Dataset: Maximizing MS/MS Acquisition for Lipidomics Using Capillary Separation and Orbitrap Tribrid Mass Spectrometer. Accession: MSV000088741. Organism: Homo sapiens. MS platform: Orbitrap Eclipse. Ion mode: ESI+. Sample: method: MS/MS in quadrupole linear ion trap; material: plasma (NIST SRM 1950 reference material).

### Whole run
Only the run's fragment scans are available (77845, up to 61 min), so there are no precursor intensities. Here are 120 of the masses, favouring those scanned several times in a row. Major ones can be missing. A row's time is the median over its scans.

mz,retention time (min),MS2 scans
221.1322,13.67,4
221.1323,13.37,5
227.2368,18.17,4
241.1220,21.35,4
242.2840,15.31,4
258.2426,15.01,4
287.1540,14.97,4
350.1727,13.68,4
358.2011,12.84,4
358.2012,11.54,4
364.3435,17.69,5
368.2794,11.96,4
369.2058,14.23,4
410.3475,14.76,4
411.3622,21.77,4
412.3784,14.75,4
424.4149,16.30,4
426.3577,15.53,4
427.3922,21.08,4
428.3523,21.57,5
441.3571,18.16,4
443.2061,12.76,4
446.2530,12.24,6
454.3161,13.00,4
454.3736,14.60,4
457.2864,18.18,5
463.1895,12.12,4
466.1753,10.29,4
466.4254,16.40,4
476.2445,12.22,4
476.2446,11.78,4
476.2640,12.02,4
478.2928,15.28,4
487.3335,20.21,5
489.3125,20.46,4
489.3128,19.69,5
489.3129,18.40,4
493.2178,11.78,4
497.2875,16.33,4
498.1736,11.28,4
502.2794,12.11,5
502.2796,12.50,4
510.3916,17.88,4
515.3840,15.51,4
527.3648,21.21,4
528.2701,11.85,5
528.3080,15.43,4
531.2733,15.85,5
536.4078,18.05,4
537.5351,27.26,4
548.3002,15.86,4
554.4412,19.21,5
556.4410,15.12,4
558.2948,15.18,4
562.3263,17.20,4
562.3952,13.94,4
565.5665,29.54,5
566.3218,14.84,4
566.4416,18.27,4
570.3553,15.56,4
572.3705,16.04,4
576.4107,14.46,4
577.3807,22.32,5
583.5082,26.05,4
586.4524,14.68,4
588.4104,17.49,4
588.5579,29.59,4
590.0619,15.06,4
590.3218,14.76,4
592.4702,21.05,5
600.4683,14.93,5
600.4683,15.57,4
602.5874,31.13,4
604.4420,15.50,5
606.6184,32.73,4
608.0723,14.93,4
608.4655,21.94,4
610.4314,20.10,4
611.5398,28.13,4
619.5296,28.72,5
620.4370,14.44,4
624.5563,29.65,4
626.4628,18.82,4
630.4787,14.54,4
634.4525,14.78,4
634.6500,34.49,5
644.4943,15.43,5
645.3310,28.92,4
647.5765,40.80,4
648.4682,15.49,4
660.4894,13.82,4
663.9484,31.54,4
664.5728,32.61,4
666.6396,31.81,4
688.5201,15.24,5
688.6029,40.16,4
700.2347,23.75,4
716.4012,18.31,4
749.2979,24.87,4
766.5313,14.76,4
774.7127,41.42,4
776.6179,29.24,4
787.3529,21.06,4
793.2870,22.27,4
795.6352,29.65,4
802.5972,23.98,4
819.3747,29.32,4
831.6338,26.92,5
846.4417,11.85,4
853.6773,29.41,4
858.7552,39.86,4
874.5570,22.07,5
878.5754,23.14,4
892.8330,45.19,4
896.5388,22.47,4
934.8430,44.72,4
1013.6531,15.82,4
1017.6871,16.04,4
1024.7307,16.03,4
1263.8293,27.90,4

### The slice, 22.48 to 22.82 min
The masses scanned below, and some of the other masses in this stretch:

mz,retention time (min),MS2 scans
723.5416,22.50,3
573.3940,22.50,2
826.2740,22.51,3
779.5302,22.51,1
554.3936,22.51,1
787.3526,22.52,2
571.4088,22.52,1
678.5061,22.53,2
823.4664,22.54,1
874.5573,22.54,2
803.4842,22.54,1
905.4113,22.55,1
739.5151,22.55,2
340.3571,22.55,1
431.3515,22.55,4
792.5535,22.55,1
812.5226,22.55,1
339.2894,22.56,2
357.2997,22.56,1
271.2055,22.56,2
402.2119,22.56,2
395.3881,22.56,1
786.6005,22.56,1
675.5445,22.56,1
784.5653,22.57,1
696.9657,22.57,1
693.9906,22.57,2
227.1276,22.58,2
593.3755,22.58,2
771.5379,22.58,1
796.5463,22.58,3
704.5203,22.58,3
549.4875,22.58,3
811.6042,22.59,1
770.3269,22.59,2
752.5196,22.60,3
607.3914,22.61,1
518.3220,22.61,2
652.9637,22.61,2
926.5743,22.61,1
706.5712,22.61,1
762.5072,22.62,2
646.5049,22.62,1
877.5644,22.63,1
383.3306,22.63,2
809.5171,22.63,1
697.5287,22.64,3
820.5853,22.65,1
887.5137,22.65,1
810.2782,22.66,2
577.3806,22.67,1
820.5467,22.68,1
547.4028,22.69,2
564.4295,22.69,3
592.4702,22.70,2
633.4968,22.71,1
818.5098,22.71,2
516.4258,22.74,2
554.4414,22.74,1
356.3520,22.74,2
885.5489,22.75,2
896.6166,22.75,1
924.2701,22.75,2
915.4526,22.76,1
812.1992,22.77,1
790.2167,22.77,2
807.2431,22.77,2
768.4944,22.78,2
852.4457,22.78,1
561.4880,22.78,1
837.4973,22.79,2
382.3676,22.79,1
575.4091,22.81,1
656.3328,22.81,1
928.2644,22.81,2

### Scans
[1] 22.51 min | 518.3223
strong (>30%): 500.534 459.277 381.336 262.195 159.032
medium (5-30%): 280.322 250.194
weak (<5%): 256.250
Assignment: Ion formula probably C24H50NNaO7P+. A better scan would help confirm this.

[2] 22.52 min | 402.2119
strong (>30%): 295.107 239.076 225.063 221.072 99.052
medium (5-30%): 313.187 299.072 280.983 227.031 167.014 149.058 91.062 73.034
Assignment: Reads as siloxane background ion. A better scan would help confirm this.

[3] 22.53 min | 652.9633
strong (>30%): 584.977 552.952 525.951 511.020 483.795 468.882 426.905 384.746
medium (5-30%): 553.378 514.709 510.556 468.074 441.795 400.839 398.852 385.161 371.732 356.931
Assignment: Reads as inorganic or metal-containing ion.

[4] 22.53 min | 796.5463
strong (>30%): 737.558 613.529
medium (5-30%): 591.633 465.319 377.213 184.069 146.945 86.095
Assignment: Probably PC 34:2;O, C42H80NO9P, as [M+Na]+. A better scan would help confirm this.
Fragment ions: m/z 146.945 CHNaO5P+

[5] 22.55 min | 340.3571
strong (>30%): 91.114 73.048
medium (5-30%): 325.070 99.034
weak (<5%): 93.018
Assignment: Composition C22H46NO+; not identified further. A better scan would help confirm this. Some main peaks are unassigned, so the spectrum may be mixed.

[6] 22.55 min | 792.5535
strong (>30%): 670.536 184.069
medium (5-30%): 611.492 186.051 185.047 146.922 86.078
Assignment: Composition C45H79NO8P+; not identified further.

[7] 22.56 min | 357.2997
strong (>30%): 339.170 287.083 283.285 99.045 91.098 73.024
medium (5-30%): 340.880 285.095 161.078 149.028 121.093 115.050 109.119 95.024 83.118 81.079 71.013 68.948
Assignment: Not annotated.

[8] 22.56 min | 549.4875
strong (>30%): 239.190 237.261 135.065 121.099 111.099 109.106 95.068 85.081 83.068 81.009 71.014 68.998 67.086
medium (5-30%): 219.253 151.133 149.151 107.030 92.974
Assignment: Composition C35H65O4+; not identified further. A better scan would help confirm this.

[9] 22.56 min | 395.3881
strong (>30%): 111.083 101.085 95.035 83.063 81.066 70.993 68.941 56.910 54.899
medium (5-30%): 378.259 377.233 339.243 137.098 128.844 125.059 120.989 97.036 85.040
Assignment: Unassigned.

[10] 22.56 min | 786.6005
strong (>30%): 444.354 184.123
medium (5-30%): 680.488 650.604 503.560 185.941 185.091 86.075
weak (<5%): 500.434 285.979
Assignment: Ion formula probably C44H85NO8P+.

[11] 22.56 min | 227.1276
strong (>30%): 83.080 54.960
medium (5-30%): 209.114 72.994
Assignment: Composition C12H19O4+; not identified further. A better scan would help confirm this. Some main peaks are unassigned, so the spectrum may be mixed.

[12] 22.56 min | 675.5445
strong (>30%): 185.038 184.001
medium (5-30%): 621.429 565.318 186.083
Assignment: Composition C37H76N2O6P+; not identified further. A better scan would help confirm this.

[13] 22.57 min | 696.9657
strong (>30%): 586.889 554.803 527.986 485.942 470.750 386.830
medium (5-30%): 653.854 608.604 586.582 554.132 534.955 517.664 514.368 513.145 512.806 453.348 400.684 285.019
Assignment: Reads as inorganic or metal-containing ion.

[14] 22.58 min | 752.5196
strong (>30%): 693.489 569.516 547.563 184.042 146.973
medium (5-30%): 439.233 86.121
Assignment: Composition C40H76NNaO8P+; not identified further. A better scan would help confirm this.

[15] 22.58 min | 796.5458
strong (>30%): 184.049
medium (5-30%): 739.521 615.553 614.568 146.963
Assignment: Probably PC 34:2;O, C42H80NO9P, as [M+Na]+. A better scan would help confirm this.
Fragment ions: m/z 614.568 C37H76NO5+ (C5H4NaO4P lost) | m/z 615.553 C37H75O6+ (C5H5NNaO3P lost) | m/z 739.521 C40H77NaO8P+ (C2H3NO lost)

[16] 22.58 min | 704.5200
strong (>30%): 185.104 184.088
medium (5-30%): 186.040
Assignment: A weak lead: PC 30:1, C38H74NO8P, [M+H]+. A better scan would help confirm this.
Fragment ions: m/z 186.040 C7H8NO5+

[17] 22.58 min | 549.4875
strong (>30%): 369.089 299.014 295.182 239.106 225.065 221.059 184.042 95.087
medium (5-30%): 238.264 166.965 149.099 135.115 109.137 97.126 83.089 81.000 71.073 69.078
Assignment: Composition C35H65O4+; not identified further. A better scan would help confirm this. Some main peaks are unassigned, so the spectrum may be mixed.

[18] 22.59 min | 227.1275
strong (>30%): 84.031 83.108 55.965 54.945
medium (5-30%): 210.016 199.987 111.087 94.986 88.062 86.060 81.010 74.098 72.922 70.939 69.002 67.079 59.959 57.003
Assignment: Composition C12H19O4+; not identified further. A better scan would help confirm this. Some main peaks are unassigned, so the spectrum may be mixed.

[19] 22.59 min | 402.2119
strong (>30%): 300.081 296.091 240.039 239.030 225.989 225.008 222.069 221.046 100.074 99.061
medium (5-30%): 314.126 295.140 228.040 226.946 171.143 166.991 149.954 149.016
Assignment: Reads as siloxane background ion. A better scan would help confirm this.

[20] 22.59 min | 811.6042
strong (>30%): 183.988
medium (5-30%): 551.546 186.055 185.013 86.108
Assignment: Ion formula probably C46H85NO8P+. What was isolated is the M+1 isotope of that ion.

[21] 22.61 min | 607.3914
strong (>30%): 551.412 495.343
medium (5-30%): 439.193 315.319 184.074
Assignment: Ion formula probably C38H56O4P+. A better scan would help confirm this.

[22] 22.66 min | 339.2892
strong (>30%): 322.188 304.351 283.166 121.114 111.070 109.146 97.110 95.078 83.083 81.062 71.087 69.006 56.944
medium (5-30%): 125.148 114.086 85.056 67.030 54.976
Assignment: Unknown.

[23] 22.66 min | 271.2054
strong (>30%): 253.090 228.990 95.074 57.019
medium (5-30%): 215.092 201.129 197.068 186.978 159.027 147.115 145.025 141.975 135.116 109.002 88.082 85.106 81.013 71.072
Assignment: Unassigned.

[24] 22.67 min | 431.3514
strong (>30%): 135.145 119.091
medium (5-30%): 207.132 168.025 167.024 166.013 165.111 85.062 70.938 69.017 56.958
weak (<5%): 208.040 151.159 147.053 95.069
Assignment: Ion formula probably C28H47O3+. A better scan would help confirm this. Some main peaks are unassigned, so the spectrum may be mixed.

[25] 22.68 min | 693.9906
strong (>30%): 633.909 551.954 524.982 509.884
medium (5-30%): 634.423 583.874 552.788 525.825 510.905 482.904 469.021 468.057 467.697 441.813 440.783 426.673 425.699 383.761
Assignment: Reads as inorganic or metal-containing ion.

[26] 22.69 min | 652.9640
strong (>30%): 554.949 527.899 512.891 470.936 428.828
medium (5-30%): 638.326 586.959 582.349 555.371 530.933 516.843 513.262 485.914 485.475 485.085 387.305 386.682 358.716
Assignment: Reads as inorganic or metal-containing ion.

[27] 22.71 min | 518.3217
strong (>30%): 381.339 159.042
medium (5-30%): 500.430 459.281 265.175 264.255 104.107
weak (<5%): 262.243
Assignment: Probably LPC 16:0, C24H50NO7P, as [M+Na]+. This ion alone may not settle the call.
Fragment ions: m/z 104.107 C5H14NO+

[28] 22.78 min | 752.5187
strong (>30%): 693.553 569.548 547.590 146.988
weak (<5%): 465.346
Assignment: Composition C40H76NNaO8P+; not identified further. A better scan would help confirm this.

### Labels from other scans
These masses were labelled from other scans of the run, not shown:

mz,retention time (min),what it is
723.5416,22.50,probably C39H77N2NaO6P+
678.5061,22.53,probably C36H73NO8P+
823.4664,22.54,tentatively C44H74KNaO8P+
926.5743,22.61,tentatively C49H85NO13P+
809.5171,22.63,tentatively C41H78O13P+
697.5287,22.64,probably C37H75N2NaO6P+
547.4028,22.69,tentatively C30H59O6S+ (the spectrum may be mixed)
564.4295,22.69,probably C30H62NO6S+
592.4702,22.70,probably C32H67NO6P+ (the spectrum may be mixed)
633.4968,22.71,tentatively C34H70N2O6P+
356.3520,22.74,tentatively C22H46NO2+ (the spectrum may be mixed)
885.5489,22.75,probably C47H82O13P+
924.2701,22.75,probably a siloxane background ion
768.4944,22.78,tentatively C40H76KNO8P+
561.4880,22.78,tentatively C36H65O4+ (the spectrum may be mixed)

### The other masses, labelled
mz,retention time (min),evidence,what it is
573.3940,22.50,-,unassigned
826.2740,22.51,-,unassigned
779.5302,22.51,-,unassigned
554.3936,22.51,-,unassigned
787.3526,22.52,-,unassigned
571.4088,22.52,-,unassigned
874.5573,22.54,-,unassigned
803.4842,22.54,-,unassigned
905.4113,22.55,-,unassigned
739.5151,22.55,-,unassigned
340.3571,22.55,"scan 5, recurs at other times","probably C22H46NO+ (the spectrum may be mixed) (perhaps background, or a peak's tail)"
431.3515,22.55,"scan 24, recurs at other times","tentatively C28H47O3+ (the spectrum may be mixed) (perhaps background, or a peak's tail)"
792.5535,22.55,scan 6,probably C45H79NO8P+
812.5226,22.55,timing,probably [M+K]+ of the molecule that gives 796.5463 (likely PC 34:2;O)
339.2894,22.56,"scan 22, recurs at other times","unassigned (perhaps background, or a peak's tail)"
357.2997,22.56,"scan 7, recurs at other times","unassigned (perhaps background, or a peak's tail)"
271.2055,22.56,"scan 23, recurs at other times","unassigned (perhaps background, or a peak's tail)"
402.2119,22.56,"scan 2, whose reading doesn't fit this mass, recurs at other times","unassigned (perhaps background, or a peak's tail)"
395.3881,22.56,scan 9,unassigned
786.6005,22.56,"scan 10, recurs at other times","tentatively C44H85NO8P+ (perhaps background, or a peak's tail)"
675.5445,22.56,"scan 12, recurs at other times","probably C37H76N2O6P+ (perhaps background, or a peak's tail)"
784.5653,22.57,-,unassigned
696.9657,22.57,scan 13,probably an inorganic or metal-containing ion
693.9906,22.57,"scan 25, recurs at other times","probably an inorganic or metal-containing ion (perhaps background, or a peak's tail)"
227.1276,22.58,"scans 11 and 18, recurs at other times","probably C12H19O4+ (the spectrum may be mixed) (perhaps background, or a peak's tail)"
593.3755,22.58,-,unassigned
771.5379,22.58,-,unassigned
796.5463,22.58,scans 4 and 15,"likely PC 34:2;O, C42H80NO9P [M+Na]+"
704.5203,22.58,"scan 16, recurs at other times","tentatively PC 30:1, C38H74NO8P [M+H]+ (perhaps background, or a peak's tail)"
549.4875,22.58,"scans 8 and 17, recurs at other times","probably C35H65O4+ (perhaps background, or a peak's tail)"
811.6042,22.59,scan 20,perhaps an isotope peak of C46H85NO8P+
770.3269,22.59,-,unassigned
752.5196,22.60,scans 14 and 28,probably C40H76NNaO8P+
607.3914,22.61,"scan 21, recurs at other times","tentatively C38H56O4P+ (perhaps background, or a peak's tail)"
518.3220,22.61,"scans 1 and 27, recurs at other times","likely LPC 16:0, C24H50NO7P [M+Na]+ (perhaps background, or a peak's tail)"
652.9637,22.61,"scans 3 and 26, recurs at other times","probably an inorganic or metal-containing ion (perhaps background, or a peak's tail)"
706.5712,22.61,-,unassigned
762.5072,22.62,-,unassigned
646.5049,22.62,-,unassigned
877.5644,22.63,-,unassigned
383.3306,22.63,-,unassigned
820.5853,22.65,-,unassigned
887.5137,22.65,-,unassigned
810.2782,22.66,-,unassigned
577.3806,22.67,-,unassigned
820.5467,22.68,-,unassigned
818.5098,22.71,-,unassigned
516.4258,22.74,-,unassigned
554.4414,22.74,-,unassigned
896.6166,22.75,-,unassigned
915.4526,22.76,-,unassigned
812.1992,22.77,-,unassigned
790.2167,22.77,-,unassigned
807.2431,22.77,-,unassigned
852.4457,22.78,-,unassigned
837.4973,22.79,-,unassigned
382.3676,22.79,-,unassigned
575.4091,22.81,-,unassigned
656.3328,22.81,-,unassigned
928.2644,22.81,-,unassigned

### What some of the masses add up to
- At 22.58 min, 2 masses probably come from one molecule, likely PC 34:2;O (C42H80NO9P): 796.5463 [M+Na]+ and 812.5226 [M+K]+.